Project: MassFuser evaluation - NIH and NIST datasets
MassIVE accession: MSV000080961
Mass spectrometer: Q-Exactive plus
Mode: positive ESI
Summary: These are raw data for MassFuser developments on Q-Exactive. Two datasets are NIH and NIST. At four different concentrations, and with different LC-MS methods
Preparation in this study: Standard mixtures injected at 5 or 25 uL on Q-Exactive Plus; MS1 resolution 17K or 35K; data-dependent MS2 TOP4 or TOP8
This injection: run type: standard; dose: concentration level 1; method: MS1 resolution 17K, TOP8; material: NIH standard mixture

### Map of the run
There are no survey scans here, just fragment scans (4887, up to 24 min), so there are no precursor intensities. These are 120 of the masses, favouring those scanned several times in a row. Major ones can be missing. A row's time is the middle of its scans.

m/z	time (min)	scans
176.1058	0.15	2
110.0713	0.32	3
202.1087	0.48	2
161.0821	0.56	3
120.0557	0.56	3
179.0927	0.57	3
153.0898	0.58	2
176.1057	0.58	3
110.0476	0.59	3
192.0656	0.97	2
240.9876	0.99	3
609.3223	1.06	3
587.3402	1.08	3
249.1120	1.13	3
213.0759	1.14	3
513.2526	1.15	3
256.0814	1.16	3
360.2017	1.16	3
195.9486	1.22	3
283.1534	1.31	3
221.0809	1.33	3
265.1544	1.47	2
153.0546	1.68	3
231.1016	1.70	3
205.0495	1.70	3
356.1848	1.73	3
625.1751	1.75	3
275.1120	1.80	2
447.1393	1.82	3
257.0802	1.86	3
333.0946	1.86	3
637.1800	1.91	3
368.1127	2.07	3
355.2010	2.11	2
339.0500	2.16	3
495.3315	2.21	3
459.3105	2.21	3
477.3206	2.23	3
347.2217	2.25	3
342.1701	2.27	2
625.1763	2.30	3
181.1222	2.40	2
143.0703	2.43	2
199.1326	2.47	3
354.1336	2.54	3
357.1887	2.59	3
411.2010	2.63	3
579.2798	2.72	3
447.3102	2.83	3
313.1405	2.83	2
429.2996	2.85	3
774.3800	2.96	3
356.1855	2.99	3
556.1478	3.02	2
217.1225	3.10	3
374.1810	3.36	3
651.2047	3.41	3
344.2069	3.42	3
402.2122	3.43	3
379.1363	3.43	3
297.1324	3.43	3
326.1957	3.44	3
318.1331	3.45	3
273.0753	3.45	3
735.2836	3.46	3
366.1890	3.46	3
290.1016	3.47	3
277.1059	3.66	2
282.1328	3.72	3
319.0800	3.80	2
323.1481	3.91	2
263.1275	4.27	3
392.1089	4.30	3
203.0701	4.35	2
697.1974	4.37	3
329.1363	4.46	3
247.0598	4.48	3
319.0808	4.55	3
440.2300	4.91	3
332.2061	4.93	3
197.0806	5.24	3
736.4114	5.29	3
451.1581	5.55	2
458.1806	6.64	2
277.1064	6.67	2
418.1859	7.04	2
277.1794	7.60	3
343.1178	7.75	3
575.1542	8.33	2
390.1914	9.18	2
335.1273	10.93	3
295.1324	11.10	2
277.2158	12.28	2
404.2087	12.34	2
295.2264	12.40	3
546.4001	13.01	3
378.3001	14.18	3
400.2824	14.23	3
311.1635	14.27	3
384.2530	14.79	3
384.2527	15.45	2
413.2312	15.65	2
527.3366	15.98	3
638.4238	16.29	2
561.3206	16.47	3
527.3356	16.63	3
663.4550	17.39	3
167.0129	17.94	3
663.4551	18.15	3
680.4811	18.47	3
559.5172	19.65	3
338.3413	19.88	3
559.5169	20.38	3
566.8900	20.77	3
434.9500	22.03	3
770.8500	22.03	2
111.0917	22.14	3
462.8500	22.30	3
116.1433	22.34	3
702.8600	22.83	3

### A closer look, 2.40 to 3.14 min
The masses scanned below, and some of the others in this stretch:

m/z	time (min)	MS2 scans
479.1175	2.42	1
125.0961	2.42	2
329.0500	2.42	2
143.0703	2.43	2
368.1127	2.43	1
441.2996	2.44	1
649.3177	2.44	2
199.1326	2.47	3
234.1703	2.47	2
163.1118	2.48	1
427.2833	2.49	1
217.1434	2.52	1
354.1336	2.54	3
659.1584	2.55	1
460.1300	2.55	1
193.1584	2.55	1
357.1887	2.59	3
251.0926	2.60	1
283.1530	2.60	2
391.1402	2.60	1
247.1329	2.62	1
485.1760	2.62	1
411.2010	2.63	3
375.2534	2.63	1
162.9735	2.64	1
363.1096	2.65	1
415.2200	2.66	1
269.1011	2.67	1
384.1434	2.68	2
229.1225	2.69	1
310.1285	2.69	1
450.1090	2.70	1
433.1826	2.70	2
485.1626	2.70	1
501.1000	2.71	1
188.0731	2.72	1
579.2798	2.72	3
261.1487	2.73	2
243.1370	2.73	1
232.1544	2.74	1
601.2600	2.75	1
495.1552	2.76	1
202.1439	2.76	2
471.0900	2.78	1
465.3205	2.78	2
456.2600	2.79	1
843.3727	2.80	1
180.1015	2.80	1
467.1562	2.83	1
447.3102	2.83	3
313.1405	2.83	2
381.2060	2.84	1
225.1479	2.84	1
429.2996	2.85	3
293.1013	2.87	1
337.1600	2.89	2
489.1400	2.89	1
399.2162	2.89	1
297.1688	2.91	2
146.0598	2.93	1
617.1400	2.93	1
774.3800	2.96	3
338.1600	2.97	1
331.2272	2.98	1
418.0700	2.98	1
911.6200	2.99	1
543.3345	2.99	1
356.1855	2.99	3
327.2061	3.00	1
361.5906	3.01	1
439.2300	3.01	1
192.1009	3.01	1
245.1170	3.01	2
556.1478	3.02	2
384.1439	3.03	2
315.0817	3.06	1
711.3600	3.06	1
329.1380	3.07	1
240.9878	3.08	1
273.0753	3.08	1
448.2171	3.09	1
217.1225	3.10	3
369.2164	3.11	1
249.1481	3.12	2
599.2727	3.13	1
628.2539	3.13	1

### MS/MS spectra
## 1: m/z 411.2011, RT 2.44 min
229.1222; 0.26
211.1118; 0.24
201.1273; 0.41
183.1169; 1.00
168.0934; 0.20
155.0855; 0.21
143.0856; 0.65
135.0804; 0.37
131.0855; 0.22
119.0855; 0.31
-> [M+H]+ of C21H30O8; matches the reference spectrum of C=CC1(C)CC(OC(=O)C(=C)C(O)CO)C(C(=C)C(=O)OC)C(O)C1C(=C)CO. (Lipids and lipid-like molecules / Prenol lipids).
Peak formulas, by exact mass: m/z 119.0855 C9H11+ | m/z 131.0855 C10H11+ | m/z 135.0804 C9H11O+ | m/z 143.0856 C11H11+ | m/z 155.0855 C12H11+ | m/z 168.0934 C13H12+• | m/z 183.1169 C14H15+ | m/z 201.1273 C14H17O+ | m/z 211.1118 C15H15O+ | m/z 229.1222 C15H17O2+

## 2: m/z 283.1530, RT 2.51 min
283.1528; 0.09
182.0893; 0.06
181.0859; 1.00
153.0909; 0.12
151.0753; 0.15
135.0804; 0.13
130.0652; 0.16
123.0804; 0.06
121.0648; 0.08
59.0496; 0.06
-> Composition C15H23O5+; not identified further. Confidence 0.99.
Peak formulas, by exact mass: m/z 59.0496 C3H7O+ | m/z 121.0648 C8H9O+ | m/z 123.0804 C8H11O+ | m/z 135.0804 C9H11O+ | m/z 151.0753 C9H11O2+ | m/z 153.0909 C9H13O2+ | m/z 181.0859 C10H13O3+ | m/z 283.1528 C15H23O5+ precursor

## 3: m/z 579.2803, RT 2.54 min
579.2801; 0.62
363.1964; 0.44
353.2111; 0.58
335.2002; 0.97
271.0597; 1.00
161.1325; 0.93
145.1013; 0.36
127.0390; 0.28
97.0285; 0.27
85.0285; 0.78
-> [M+H]+ of C30H42O11; probably Hellebrigenin glucoside, CC12CCC3C(CCC4(O)CC(OC5OC(CO)C(O)C(O)C5O)CCC34C=O)C1(O)CCC2c1ccc(=O)oc1 or a near isomer. Confidence 0.78. Class: Steroids and steroid derivatives.
Peak formulas, by exact mass: m/z 85.0285 C4H5O2+ | m/z 97.0285 C5H5O2+ | m/z 127.0390 C6H7O3+ | m/z 145.1013 C11H13+ | m/z 161.1325 C12H17+ | m/z 271.0597 C15H11O5+ | m/z 335.2002 C23H27O2+ | m/z 353.2111 C23H29O3+ | m/z 579.2801 C30H43O11+ precursor
Structure candidates for C30H42O11 [M+H]+, most likely first: 18% Hellebrigenin glucoside, CC12CCC3C(CCC4(O)CC(OC5OC(CO)C(O)C(O)C5O)CCC34C=O)C1(O)CCC2c1ccc(=O)oc1 | 4% CC12CCC3C(CCC4CC(OC5OC(CO)C(O)C(O)C5O)CCC43C=O)C1(O)CC(O)C2c1ccc(=O)oc1 | 78% other

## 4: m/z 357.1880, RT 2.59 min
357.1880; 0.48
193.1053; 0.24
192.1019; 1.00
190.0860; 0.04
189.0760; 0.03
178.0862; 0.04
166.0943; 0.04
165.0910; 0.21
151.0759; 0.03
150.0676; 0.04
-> Formula: undetermined. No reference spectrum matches.

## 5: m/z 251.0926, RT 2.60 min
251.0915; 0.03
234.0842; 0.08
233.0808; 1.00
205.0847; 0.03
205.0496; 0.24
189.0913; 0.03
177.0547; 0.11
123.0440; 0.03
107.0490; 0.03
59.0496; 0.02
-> [M+H]+ of C13H14O5, probably Citrinin, CC1=C2C(=COC(C)C2C)C(=O)C(C(=O)O)=C1O. Confidence 0.80.
Peak formulas, by exact mass: m/z 177.0547 C10H9O3+ loss of C3H6O2 | m/z 205.0496 C11H9O4+ loss of C2H6O | m/z 233.0808 C13H13O4+ loss of H2O | m/z 251.0915 C13H15O5+ precursor
Structure candidates for C13H14O5 [M+H]+, most likely first: 80% Citrinin, CC1=C2C(=COC(C)C2C)C(=O)C(C(=O)O)=C1O | 20% other

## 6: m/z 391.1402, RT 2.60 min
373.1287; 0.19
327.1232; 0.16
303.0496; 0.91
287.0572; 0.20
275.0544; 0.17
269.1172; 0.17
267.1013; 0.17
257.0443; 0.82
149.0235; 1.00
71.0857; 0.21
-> Losses from the precursor: H2O to 373.1287, CH2O2 + H2O to 327.1232. Candidate ion formulas, none certain: C20H23O8+ 0.66; C21H19N4O4+ 0.14. Top candidate: [M+H]+ of C20H22O8. Assuming C20H23O8+: fragment formulas: 373.1287 C20H21O7+, 327.1232 C19H19O5+, 303.0496 C15H11O7+, 275.0544 C14H11O6+, 269.1172 C17H17O3+, 267.1013 C17H15O3+, 257.0443 C14H9O5+, 149.0235 C8H5O3+, 71.0857 C5H11+. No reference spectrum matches.

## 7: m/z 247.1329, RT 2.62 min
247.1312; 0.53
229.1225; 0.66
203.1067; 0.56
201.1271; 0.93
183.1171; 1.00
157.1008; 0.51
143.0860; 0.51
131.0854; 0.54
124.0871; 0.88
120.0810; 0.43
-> Losses from the precursor: H2O to 229.1225, CH2O2 to 201.1271, CH2O2 + H2O to 183.1171. Small ions: 157.1008 C12H13+, 143.0860 C11H11+, 131.0854 C10H11+. Formula: undetermined. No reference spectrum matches.

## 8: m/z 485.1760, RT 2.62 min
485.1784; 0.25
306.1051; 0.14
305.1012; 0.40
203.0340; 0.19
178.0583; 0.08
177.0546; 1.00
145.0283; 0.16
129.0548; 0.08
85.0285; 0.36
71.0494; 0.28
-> Small ions: 129.0548 C6H9O3+, 85.0285 C4H5O2+, 71.0494 C4H7O+. Candidate ion formulas, none certain: C21H29N2O11+ 0.46. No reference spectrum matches.

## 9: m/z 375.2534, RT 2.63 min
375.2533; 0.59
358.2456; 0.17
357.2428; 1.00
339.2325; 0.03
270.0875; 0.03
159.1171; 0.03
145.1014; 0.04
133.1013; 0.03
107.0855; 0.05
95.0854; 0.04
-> [M+H]+ of C23H34O4, probably Digitoxigenin, CC12CCC(O)CC1CCC1C2CCC2(C)C(C3=CC(=O)OC3)CCC12O. Confidence 0.78. Class: Steroids and steroid derivatives.
Peak formulas, by exact mass: m/z 107.0855 C8H11+ | m/z 145.1014 C11H13+ | m/z 357.2428 C23H33O3+ loss of H2O | m/z 375.2533 C23H35O4+ precursor
Structure candidates for C23H34O4 [M+H]+, most likely first: 78% Digitoxigenin, CC12CCC(O)CC1CCC1C2CCC2(C)C(C3=CC(=O)OC3)CCC12O | 6% CC12CCC(O)CC1CCC1C2CCC2(C)C1CCC2(O)C1=CC(=O)OC1 | 16% other

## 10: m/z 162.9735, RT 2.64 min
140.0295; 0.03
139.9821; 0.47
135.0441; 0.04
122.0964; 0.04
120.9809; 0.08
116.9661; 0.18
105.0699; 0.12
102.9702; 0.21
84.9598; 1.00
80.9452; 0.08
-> Probably not a sample metabolite as such: calcium adduct ion, CaC3H7O3S+. Confidence 0.65.

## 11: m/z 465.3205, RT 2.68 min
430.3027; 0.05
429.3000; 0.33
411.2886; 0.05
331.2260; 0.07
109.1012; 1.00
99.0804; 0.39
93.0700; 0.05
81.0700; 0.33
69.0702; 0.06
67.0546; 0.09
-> [M+H]+ of C27H44O6; a weak lead is Ecdysone, CC(C(O)CCC(C)(C)O)C1CCC2(O)C3=CC(=O)C4CC(O)C(O)CC4(C)C3CCC12C or something close to it. Confidence 0.58. Class: Steroids and steroid derivatives.
Peak formulas, by exact mass: m/z 67.0546 C5H7+ | m/z 69.0702 C5H9+ | m/z 81.0700 C6H9+ | m/z 93.0700 C7H9+ | m/z 99.0804 C6H11O+ | m/z 109.1012 C8H13+ | m/z 331.2260 C21H31O3+ | m/z 411.2886 C27H39O3+ loss of 3 H2O | m/z 429.3000 C27H41O4+ loss of 2 H2O
Structure candidates for C27H44O6 [M+H]+, most likely first: 30% Ecdysone, CC(C(O)CCC(C)(C)O)C1CCC2(O)C3=CC(=O)C4CC(O)C(O)CC4(C)C3CCC12C | 19% CC(C)(O)CCC(O)C(C)(O)C1CCC2C3=CC(=O)C4CC(O)C(O)CC4(C)C3CCC21C | 5% 2-Deoxy-20-hydroxyecdysone, CC(C)(O)CCC(O)C(C)(O)C1CCC2(O)C3=CC(=O)C4CC(O)CCC4(C)C3CCC12C | 4% Ponasterone A, CC(C)CCC(O)C(C)(O)C1CCC2(O)C3=CC(=O)C4CC(O)C(O)CC4(C)C3CCC12C | 42% other

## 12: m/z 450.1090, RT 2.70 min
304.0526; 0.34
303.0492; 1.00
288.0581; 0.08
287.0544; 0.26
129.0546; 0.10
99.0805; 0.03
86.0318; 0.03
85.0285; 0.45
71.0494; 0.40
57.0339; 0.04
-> Candidate ion formulas, none certain: C21H21N3NaO5S+ 0.57. Assuming C21H21N3NaO5S+: assigned ions: 303.0492 C19H11O2S+, 129.0546 C6H9O3+, 85.0285 C4H5O2+, 71.0494 C4H7O+. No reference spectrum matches.

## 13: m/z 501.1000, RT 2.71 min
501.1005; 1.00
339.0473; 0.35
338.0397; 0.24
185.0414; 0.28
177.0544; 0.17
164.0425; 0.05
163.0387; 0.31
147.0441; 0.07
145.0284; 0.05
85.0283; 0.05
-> Ion formula probably C22H22NaO12+. Another ion of the same compound would help confirm this. Confidence 0.59.
Peak formulas, by exact mass: m/z 85.0283 C4H5O2+ | m/z 145.0284 C9H5O2+ | m/z 147.0441 C9H7O2+ | m/z 163.0387 C9H7O3+ | m/z 177.0544 C10H9O3+ | m/z 185.0414 C6H10NaO5+ | m/z 338.0397 C16H11NaO7+• | m/z 339.0473 C16H12NaO7+ | m/z 501.1005 C22H22NaO12+ precursor

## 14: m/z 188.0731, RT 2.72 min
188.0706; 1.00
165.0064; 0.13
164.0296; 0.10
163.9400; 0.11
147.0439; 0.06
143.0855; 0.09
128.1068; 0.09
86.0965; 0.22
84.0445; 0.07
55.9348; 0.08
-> Small ions: 86.0965 C5H12N+, 84.0445 C4H6NO+. Commonly read as 86.0965 (leucine or isoleucine immonium), 84.0445 (glutamate or glutamine fragment), though other structures fit. Formula: undetermined. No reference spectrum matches.

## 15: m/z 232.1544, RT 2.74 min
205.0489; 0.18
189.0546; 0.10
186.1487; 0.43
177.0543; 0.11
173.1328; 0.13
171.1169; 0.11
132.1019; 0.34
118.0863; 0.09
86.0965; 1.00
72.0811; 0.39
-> Composition C11H22NO4+; not identified further. Confidence 0.99. Class: Carboxylic acids and derivatives.
Peak formulas, by exact mass: m/z 72.0811 C4H10N+ | m/z 86.0965 C5H12N+ | m/z 118.0863 C5H12NO2+ | m/z 132.1019 C6H14NO2+ | m/z 186.1487 C10H20NO2+ loss of CH2O2

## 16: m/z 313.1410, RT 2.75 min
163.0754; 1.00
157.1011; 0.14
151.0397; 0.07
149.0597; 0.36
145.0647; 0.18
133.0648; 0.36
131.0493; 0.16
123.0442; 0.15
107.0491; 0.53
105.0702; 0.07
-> Small ions: 157.1011 C12H13+, 123.0442 C7H7O2+, 105.0702 C8H9+. Formula: undetermined. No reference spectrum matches.

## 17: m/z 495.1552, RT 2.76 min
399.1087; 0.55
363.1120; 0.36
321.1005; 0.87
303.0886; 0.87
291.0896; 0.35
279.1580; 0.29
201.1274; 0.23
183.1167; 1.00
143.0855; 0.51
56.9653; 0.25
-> Probably not a sample metabolite as such: calcium adduct ion, CaC17H32N4O8Cl+. Confidence 0.55.

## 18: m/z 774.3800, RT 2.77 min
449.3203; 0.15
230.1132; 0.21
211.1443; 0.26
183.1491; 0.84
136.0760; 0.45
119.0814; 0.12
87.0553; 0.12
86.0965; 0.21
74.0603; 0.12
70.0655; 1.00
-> Small ions: 136.0760 C8H10NO+, 119.0814 C4H11N2O2+, 87.0553 C3H7N2O+, 86.0965 C5H12N+, 74.0603 C3H8NO+, 70.0655 C4H8N+. Commonly read as 136.0760 (tyrosine immonium), 86.0965 (leucine or isoleucine immonium), 70.0655 (proline immonium), though other structures fit. Formula: undetermined. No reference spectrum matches.

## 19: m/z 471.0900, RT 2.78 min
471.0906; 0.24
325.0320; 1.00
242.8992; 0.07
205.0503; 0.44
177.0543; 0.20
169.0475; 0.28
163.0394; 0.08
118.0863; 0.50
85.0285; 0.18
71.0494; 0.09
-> [M+Na]+ of C21H20O11; a weak lead is quercitrin, CC1OC(Oc2c(-c3ccc(O)c(O)c3)oc3cc(O)cc(O)c3c2=O)C(O)C(O)C1O or something close to it. Confidence 0.58. Class: Flavonoids.
Peak formulas, by exact mass: m/z 71.0494 C4H7O+ | m/z 85.0285 C4H5O2+ | m/z 163.0394 C9H7O3+ | m/z 169.0475 C6H10NaO4+ | m/z 177.0543 C10H9O3+ | m/z 205.0503 C11H9O4+ | m/z 325.0320 C15H10NaO7+ | m/z 471.0906 C21H20NaO11+ precursor
Structure candidates for C21H20O11 [M+Na]+, most likely first: 28% quercitrin, CC1OC(Oc2c(-c3ccc(O)c(O)c3)oc3cc(O)cc(O)c3c2=O)C(O)C(O)C1O | 8% quercetin 3-O-rhamnofuranoside, CC(O)C1OC(Oc2c(-c3ccc(O)c(O)c3)oc3cc(O)cc(O)c3c2=O)C(O)C1O | 6% CC1OC(Oc2c(-c3cccc(O)c3O)oc3cc(O)cc(O)c3c2=O)C(O)C(O)C1O | 58% other

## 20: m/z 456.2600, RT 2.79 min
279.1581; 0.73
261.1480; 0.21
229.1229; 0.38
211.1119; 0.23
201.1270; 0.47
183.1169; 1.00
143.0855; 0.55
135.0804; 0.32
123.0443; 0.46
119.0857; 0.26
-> C23H38NO8+; most likely C23H34O8 as [M+NH4]+. No structure assigned. Confidence 0.98. Class: Prenol lipids.
Peak formulas, by exact mass: m/z 119.0857 C9H11+ | m/z 123.0443 C7H7O2+ | m/z 135.0804 C9H11O+ | m/z 143.0855 C11H11+ | m/z 183.1169 C14H15+ | m/z 201.1270 C14H17O+ | m/z 211.1119 C15H15O+ | m/z 229.1229 C15H17O2+ | m/z 261.1480 C16H21O3+ | m/z 279.1581 C16H23O4+

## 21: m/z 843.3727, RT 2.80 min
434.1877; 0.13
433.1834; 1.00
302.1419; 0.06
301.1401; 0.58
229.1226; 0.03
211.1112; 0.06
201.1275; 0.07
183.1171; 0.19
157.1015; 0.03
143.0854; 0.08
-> [2M+Na]+ of C21H30O8; a weak lead is C=CC1(C)CC(OC(=O)C(=C)C(O)CO)C(C(=C)C(=O)OC)C(O)C1C(=C)CO or something close to it. Confidence 0.62. Class: Prenol lipids. Another ion of the same compound would help confirm this.
Peak formulas, by exact mass: m/z 143.0854 C11H11+ | m/z 183.1171 C14H15+ | m/z 201.1275 C14H17O+ | m/z 211.1112 C15H15O+ | m/z 301.1401 C16H22NaO4+

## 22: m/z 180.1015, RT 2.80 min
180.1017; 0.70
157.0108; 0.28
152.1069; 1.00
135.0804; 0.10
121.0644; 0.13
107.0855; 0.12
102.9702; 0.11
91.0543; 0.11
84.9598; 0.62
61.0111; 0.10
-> [M+H]+ of C10H13NO2; probably fusaric acid, CCCCc1ccc(C(=O)O)nc1 or a near isomer. Confidence 0.78.
Peak formulas, by exact mass: m/z 91.0543 C7H7+ loss of C3H7NO2 | m/z 107.0855 C8H11+ loss of C2H3NO2 | m/z 121.0644 C8H9O+ loss of C2H5NO | m/z 135.0804 C9H11O+ loss of CH3NO | m/z 152.1069 C9H14NO+ loss of CO | m/z 180.1017 C10H14NO2+ precursor
Structure candidates for C10H13NO2 [M+H]+, most likely first: 33% fusaric acid, CCCCc1ccc(C(=O)O)nc1 | 67% other

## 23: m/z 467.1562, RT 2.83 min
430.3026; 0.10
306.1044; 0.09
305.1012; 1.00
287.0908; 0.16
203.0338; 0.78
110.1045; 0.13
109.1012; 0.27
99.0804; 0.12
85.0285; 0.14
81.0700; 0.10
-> C22H27O11+; most likely C22H26O11 as [M+H]+. No structure assigned. Confidence 0.96. Class: Coumarins and derivatives.
Peak formulas, by exact mass: m/z 81.0700 C6H9+ | m/z 85.0285 C4H5O2+ | m/z 99.0804 C6H11O+ | m/z 109.1012 C8H13+ | m/z 203.0338 C11H7O4+ | m/z 287.0908 C16H15O5+ | m/z 305.1012 C16H17O6+
Structure candidates for C22H26O11 [M+H]+, most likely first: 27% CC(C)(OC1OC(CO)C(O)C(O)C1O)C(O)COc1c2ccoc2cc2oc(=O)ccc12 | 4% CC(C)(OC1OC(CO)C(O)C(O)C1O)C(O)COc1c2occc2cc2ccc(=O)oc12 | 69% other

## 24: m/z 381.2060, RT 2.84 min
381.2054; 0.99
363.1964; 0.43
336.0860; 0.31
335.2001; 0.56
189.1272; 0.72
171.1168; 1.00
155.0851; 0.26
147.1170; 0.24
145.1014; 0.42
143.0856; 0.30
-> The ion is best explained as C24H29O4+.
Peak formulas, by exact mass: m/z 143.0856 C11H11+ | m/z 145.1014 C11H13+ | m/z 147.1170 C11H15+ | m/z 155.0851 C12H11+ | m/z 171.1168 C13H15+ | m/z 189.1272 C13H17O+ | m/z 335.2001 C23H27O2+ loss of CH2O2 | m/z 363.1964 C24H27O3+ loss of H2O | m/z 381.2054 C24H29O4+ precursor

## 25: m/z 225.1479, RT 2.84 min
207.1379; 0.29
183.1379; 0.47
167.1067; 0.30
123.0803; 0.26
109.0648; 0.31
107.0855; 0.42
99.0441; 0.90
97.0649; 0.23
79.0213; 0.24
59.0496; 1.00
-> Composition C13H21O3+; not identified further. Confidence 1.00.
Peak formulas, by exact mass: m/z 59.0496 C3H7O+ | m/z 97.0649 C6H9O+ | m/z 99.0441 C5H7O2+ | m/z 107.0855 C8H11+ | m/z 109.0648 C7H9O+ | m/z 123.0803 C8H11O+ | m/z 167.1067 C10H15O2+ loss of C3H6O | m/z 183.1379 C11H19O2+ loss of C2H2O | m/z 207.1379 C13H19O2+ loss of H2O

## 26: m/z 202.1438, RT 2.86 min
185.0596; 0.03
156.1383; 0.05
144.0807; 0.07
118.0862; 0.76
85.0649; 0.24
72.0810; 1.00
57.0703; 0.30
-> C10H20NO3+; most likely C10H19NO3 as [M+H]+. No structure assigned. Confidence 0.98. Class: Carboxylic acids and derivatives.
Peak formulas, by exact mass: m/z 57.0703 C4H9+ | m/z 72.0810 C4H10N+ | m/z 85.0649 C5H9O+ | m/z 118.0862 C5H12NO2+ loss of C5H8O | m/z 156.1383 C9H18NO+ loss of CH2O2
Structure candidates for C10H19NO3 [M+H]+, most likely first: 7% 3-methyl-2-(2-methylbutanoylamino)butanoic acid, CCC(C)C(=O)NC(C(=O)O)C(C)C (in silico) | 4% CC(C)CC(=O)NC(C(=O)O)C(C)C | 89% other

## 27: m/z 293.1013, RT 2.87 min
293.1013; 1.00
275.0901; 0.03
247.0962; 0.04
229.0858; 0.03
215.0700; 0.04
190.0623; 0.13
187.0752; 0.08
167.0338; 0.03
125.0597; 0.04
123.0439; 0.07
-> C15H16O6, seen as [M+H]+. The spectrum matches 5-hydroxy-7-(hydroxymethyl)-2-methyl-2-(5-oxooxolan-2-yl)-3H-chromen-4-one, CC1(C2CCC(=O)O2)CC(=O)c2c(O)cc(CO)cc2O1 (MSI level 2). Compound class: Organoheterocyclic compounds > Benzopyrans.
Peak formulas, by exact mass: m/z 123.0439 C7H7O2+ | m/z 125.0597 C7H9O2+ | m/z 167.0338 C8H7O4+ | m/z 187.0752 C12H11O2+ | m/z 190.0623 C11H10O3+• | m/z 215.0700 C13H11O3+ loss of C2H6O3 | m/z 229.0858 C14H13O3+ loss of CH2O2 + H2O | m/z 247.0962 C14H15O4+ loss of CH2O2 | m/z 275.0901 C15H15O5+ loss of H2O | m/z 293.1013 C15H17O6+ precursor

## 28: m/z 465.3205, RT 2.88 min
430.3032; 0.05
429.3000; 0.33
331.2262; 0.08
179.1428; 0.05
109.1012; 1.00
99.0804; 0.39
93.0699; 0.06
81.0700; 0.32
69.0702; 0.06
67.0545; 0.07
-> [M+H]+ of C27H44O6; a weak lead is Ecdysone, CC(C(O)CCC(C)(C)O)C1CCC2(O)C3=CC(=O)C4CC(O)C(O)CC4(C)C3CCC12C or something close to it. Confidence 0.58. Class: Steroids and steroid derivatives.
Peak formulas, by exact mass: m/z 67.0545 C5H7+ | m/z 69.0702 C5H9+ | m/z 81.0700 C6H9+ | m/z 93.0699 C7H9+ | m/z 99.0804 C6H11O+ | m/z 109.1012 C8H13+ | m/z 179.1428 C12H19O+ | m/z 331.2262 C21H31O3+ | m/z 429.3000 C27H41O4+ loss of 2 H2O
Structure candidates for C27H44O6 [M+H]+, most likely first: 30% Ecdysone, CC(C(O)CCC(C)(C)O)C1CCC2(O)C3=CC(=O)C4CC(O)C(O)CC4(C)C3CCC12C | 19% CC(C)(O)CCC(O)C(C)(O)C1CCC2C3=CC(=O)C4CC(O)C(O)CC4(C)C3CCC21C | 5% 2-Deoxy-20-hydroxyecdysone, CC(C)(O)CCC(O)C(C)(O)C1CCC2(O)C3=CC(=O)C4CC(O)CCC4(C)C3CCC12C | 4% Ponasterone A, CC(C)CCC(O)C(C)(O)C1CCC2(O)C3=CC(=O)C4CC(O)C(O)CC4(C)C3CCC12C | 42% other

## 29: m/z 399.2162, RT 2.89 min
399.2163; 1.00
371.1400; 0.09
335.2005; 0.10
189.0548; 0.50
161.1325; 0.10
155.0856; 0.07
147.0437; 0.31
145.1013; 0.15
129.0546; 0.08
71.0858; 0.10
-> Composition C24H31O5+; not identified further. Confidence 1.00. Class: Steroids and steroid derivatives.
Peak formulas, by exact mass: m/z 71.0858 C5H11+ | m/z 129.0546 C6H9O3+ | m/z 145.1013 C11H13+ | m/z 147.0437 C9H7O2+ | m/z 155.0856 C12H11+ | m/z 161.1325 C12H17+ | m/z 189.0548 C11H9O3+ | m/z 335.2005 C23H27O2+ loss of CH2O2 + H2O | m/z 399.2163 C24H31O5+ precursor

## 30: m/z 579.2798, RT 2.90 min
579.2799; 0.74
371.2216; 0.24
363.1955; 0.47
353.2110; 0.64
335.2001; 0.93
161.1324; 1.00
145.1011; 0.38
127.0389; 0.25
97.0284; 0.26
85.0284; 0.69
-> [M+H]+ of C30H42O11; probably Hellebrigenin glucoside, CC12CCC3C(CCC4(O)CC(OC5OC(CO)C(O)C(O)C5O)CCC34C=O)C1(O)CCC2c1ccc(=O)oc1 or a near isomer. Confidence 0.80. Class: Steroids and steroid derivatives.
Peak formulas, by exact mass: m/z 85.0284 C4H5O2+ | m/z 97.0284 C5H5O2+ | m/z 127.0389 C6H7O3+ | m/z 145.1011 C11H13+ | m/z 161.1324 C12H17+ | m/z 335.2001 C23H27O2+ | m/z 353.2110 C23H29O3+ | m/z 371.2216 C23H31O4+ | m/z 579.2799 C30H43O11+ precursor
Structure candidates for C30H42O11 [M+H]+, most likely first: 18% Hellebrigenin glucoside, CC12CCC3C(CCC4(O)CC(OC5OC(CO)C(O)C(O)C5O)CCC34C=O)C1(O)CCC2c1ccc(=O)oc1 | 4% CC12CCC3C(CCC4CC(OC5OC(CO)C(O)C(O)C5O)CCC43C=O)C1(O)CC(O)C2c1ccc(=O)oc1 | 78% other

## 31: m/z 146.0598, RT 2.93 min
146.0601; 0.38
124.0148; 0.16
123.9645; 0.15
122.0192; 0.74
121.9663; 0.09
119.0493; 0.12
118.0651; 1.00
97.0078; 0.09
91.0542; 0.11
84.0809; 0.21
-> Losses from the precursor: HCN to 119.0493, CO to 118.0651. Small ions: 118.0651 C8H8N+, 91.0542 C7H7+, 84.0809 C5H10N+. Commonly read as 84.0809 (lysine or pipecolate immonium), though other structures fit. Formula: undetermined. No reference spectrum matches.

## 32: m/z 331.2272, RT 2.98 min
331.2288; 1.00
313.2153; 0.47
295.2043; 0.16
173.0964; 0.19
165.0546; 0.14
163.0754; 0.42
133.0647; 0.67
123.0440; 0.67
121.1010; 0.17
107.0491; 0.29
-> Composition C21H31O3+; not identified further. Confidence 0.99.
Peak formulas, by exact mass: m/z 107.0491 C7H7O+ | m/z 121.1010 C9H13+ | m/z 123.0440 C7H7O2+ | m/z 133.0647 C9H9O+ | m/z 163.0754 C10H11O2+ | m/z 165.0546 C9H9O3+ | m/z 173.0964 C12H13O+ | m/z 295.2043 C21H27O+ loss of 2 H2O | m/z 313.2153 C21H29O2+ loss of H2O | m/z 331.2288 C21H31O3+ precursor

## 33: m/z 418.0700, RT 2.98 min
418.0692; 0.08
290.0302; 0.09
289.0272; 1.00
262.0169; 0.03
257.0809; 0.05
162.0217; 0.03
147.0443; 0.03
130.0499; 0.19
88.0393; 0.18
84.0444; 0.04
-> [M+H]+ of C18H15N3O7S; best candidate, uncertain: Grixazone b, CC(=O)NC(CSc1c2nc3cc(C(=O)O)ccc3oc-2cc(=O)c1N)C(=O)O. Confidence 0.56.
Peak formulas, by exact mass: m/z 84.0444 C4H6NO+ | m/z 88.0393 C3H6NO2+ | m/z 130.0499 C5H8NO3+ | m/z 257.0809 C15H13O4+ | m/z 289.0272 C13H9N2O4S+ | m/z 418.0692 C18H16N3O7S+ precursor
Structure candidates for C18H15N3O7S [M+H]+, most likely first: 56% Grixazone b, CC(=O)NC(CSc1c2nc3cc(C(=O)O)ccc3oc-2cc(=O)c1N)C(=O)O | 44% other

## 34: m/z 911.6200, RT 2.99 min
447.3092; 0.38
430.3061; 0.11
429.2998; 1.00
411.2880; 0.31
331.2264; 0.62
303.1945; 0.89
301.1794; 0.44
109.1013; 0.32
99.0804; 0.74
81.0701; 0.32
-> Small ions: 109.1013 C8H13+, 81.0701 C6H9+. Formula: undetermined. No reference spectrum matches.

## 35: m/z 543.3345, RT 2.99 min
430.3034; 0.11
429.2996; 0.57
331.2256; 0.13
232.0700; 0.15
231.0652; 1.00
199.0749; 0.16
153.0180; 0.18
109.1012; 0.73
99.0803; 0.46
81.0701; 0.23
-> Small ions: 109.1012 C8H13+, 81.0701 C6H9+. Formula: undetermined. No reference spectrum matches.

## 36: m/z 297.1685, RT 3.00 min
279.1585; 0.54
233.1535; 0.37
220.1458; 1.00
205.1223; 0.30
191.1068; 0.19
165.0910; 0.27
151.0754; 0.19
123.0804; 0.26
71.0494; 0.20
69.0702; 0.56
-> Ion formula probably C16H25O5+. Another ion of the same compound would help confirm this. Confidence 0.53.
Peak formulas, by exact mass: m/z 69.0702 C5H9+ | m/z 71.0494 C4H7O+ | m/z 123.0804 C8H11O+ | m/z 151.0754 C9H11O2+ | m/z 165.0910 C10H13O2+ | m/z 191.1068 C12H15O2+ | m/z 205.1223 C13H17O2+ loss of C3H8O3 | m/z 220.1458 C14H20O2+• | m/z 233.1535 C15H21O2+ loss of CH2O2 + H2O | m/z 279.1585 C16H23O4+ loss of H2O

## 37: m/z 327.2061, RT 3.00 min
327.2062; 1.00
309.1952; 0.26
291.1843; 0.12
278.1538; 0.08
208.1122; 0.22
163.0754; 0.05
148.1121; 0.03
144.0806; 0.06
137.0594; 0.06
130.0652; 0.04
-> C20H27N2O2+; most likely C20H26N2O2 as [M+H]+. No structure assigned. Confidence 0.96.
Peak formulas, by exact mass: m/z 130.0652 C9H8N+ | m/z 137.0594 C8H9O2+ | m/z 144.0806 C10H10N+ | m/z 148.1121 C10H14N+ | m/z 163.0754 C10H11O2+ | m/z 208.1122 C15H14N+ | m/z 278.1538 C19H20NO+ | m/z 291.1843 C20H23N2+ loss of 2 H2O | m/z 309.1952 C20H25N2O+ loss of H2O | m/z 327.2062 C20H27N2O2+ precursor
Structure candidates for C20H26N2O2 [M+H]+, most likely first: 13% CC=C1CN(C)C2Cc3c([nH]c4ccccc34)C(O)CC1C2CO (in silico) | 4% CC=C(CO)C1CC2c3[nH]c4ccccc4c3CC(C1CO)N2C (in silico) | 83% other

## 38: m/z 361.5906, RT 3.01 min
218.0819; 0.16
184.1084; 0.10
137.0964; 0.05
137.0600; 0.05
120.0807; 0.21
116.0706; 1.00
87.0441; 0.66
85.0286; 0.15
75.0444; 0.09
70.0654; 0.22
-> Small ions: 137.0964 C9H13O+, 120.0807 C8H10N+, 116.0706 C5H10NO2+, 87.0441 C4H7O2+, 85.0286 C4H5O2+, 75.0444 C3H7O2+, 70.0654 C4H8N+. Commonly read as 120.0807 (phenylalanine immonium), 70.0654 (proline immonium), though other structures fit. Formula: undetermined. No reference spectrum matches.

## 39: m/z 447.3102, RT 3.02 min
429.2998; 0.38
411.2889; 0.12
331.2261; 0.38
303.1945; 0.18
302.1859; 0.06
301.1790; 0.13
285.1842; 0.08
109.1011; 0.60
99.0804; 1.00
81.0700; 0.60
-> Composition C27H43O5+; not identified further. Confidence 1.00. Class: Steroids and steroid derivatives.
Peak formulas, by exact mass: m/z 81.0700 C6H9+ | m/z 99.0804 C6H11O+ | m/z 109.1011 C8H13+ | m/z 285.1842 C19H25O2+ | m/z 301.1790 C19H25O3+ | m/z 303.1945 C19H27O3+ | m/z 331.2261 C21H31O3+ | m/z 411.2889 C27H39O3+ loss of 2 H2O | m/z 429.2998 C27H41O4+ loss of H2O

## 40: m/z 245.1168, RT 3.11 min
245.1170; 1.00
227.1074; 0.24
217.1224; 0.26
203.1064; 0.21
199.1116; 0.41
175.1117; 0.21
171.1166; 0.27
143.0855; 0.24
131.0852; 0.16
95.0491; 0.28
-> Composition C15H17O3+; not identified further. Confidence 1.00.
Peak formulas, by exact mass: m/z 95.0491 C6H7O+ | m/z 131.0852 C10H11+ | m/z 143.0855 C11H11+ | m/z 171.1166 C13H15+ loss of C2H2O3 | m/z 175.1117 C12H15O+ loss of C3H2O2 | m/z 199.1116 C14H15O+ loss of CH2O2 | m/z 203.1064 C13H15O2+ loss of C2H2O | m/z 217.1224 C14H17O2+ loss of CO | m/z 227.1074 C15H15O2+ loss of H2O | m/z 245.1170 C15H17O3+ precursor

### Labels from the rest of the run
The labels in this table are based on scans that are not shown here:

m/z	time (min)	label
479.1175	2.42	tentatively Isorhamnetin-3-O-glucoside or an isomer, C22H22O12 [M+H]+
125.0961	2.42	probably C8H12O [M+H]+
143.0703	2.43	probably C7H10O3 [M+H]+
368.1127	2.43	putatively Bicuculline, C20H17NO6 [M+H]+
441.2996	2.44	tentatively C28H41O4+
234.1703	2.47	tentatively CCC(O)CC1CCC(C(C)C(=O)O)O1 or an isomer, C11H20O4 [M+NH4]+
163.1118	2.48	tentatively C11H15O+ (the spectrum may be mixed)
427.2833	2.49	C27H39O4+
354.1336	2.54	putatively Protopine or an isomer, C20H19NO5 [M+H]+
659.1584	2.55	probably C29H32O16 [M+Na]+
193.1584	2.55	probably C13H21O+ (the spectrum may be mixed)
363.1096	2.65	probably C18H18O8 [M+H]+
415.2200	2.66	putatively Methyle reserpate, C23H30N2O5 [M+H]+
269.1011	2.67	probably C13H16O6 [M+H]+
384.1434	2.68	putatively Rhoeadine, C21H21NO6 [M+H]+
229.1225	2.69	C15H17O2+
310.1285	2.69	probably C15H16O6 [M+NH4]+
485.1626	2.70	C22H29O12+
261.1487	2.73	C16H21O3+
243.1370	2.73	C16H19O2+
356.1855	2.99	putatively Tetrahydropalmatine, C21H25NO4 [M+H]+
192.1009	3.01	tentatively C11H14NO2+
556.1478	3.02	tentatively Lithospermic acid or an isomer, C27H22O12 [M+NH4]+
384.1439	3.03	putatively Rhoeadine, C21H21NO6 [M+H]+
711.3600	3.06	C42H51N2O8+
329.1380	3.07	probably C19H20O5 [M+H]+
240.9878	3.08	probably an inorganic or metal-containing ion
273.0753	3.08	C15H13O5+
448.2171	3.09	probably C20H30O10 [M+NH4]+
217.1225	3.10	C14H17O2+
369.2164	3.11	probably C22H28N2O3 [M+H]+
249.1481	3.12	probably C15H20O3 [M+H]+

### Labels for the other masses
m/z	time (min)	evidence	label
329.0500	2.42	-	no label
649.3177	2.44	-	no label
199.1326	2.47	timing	probably [M+H-H2O]+ of the molecule that gives 234.1703 (tentatively CCC(O)CC1CCC(C(C)C(=O)O)O1 or an isomer)
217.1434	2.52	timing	probably [M+H]+ of the molecule that gives 234.1703 (tentatively CCC(O)CC1CCC(C(C)C(=O)O)O1 or an isomer)
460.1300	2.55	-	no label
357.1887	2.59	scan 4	no label
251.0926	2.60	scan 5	likely Citrinin, C13H14O5 [M+H]+
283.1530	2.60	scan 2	C15H23O5+
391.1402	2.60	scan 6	no label
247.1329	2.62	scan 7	no label
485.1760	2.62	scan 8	no label
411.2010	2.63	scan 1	putatively C=CC1(C)CC(OC(=O)C(=C)C(O)CO)C(C(=C)C(=O)OC)C(O)C1C(=C)CO, C21H30O8 [M+H]+
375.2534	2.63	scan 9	likely Digitoxigenin, C23H34O4 [M+H]+
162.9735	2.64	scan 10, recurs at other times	probably a calcium adduct ion (perhaps background, or a peak's tail)
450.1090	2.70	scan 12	no label
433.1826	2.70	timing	probably [M+Na]+ of the molecule that gives 411.2010 (C21H30O8)
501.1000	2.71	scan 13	tentatively C22H22NaO12+
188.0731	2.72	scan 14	no label
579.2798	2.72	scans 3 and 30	likely Hellebrigenin glucoside or an isomer, C30H42O11 [M+H]+
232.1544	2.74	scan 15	C11H22NO4+
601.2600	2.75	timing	probably [M+Na]+ of the molecule that gives 579.2798 (likely Hellebrigenin glucoside or an isomer)
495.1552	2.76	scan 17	probably a calcium adduct ion
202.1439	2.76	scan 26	probably C10H19NO3 [M+H]+
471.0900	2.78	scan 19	tentatively quercitrin or an isomer, C21H20O11 [M+Na]+
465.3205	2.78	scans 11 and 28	tentatively Ecdysone or an isomer, C27H44O6 [M+H]+
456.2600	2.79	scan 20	probably C23H34O8 [M+NH4]+
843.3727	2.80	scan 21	tentatively C=CC1(C)CC(OC(=O)C(=C)C(O)CO)C(C(=C)C(=O)OC)C(O)C1C(=C)CO or an isomer, C21H30O8 [2M+Na]+
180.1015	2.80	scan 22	likely fusaric acid or an isomer, C10H13NO2 [M+H]+
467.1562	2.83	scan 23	probably C22H26O11 [M+H]+
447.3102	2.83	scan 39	C27H43O5+
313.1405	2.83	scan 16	no label
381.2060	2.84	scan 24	C24H29O4+
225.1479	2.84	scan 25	C13H21O3+
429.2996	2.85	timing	probably [M+H-2H2O]+ of the molecule that gives 465.3205 (tentatively Ecdysone or an isomer)
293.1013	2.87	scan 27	putatively 5-hydroxy-7-(hydroxymethyl)-2-methyl-2-(5-oxooxolan-2-yl)-3H-chromen-4-one, C15H16O6 [M+H]+
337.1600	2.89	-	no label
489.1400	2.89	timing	probably [M+Na]+ of the molecule that gives 467.1562 (C22H26O11)
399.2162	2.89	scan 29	C24H31O5+
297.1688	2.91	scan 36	tentatively C16H25O5+
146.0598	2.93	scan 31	no label
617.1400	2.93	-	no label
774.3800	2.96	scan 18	no label
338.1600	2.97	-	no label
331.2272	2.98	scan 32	C21H31O3+
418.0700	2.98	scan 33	tentatively Grixazone b, C18H15N3O7S [M+H]+
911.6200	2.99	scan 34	no label
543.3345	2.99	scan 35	no label
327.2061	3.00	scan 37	probably C20H26N2O2 [M+H]+
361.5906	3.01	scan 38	no label
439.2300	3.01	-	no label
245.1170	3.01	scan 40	C15H17O3+
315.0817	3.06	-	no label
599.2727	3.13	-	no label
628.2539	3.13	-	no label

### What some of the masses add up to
- At 2.47 min, 3 masses probably come from one molecule, tentatively CCC(O)CC1CCC(C(C)C(=O)O)O1 or an isomer (C11H20O4): 234.1703 [M+NH4]+, 217.1434 [M+H]+ and 199.1326 [M+H-H2O]+.
- At 2.63 min, 2 masses probably come from one molecule, putatively C=CC1(C)CC(OC(=O)C(=C)C(O)CO)C(C(=C)C(=O)OC)C(O)C1C(=C)CO (C21H30O8): 411.2010 [M+H]+ and 433.1826 [M+Na]+.
- At 2.72 min, 2 masses probably come from one molecule, likely Hellebrigenin glucoside or an isomer (C30H42O11): 579.2798 [M+H]+ and 601.2600 [M+Na]+.
- At 2.78 min, 2 masses probably come from one molecule, tentatively Ecdysone or an isomer (C27H44O6): 465.3205 [M+H]+ and 429.2996 [M+H-2H2O]+.
- At 2.83 min, 2 masses probably come from one molecule, C22H26O11: 467.1562 [M+H]+ and 489.1400 [M+Na]+.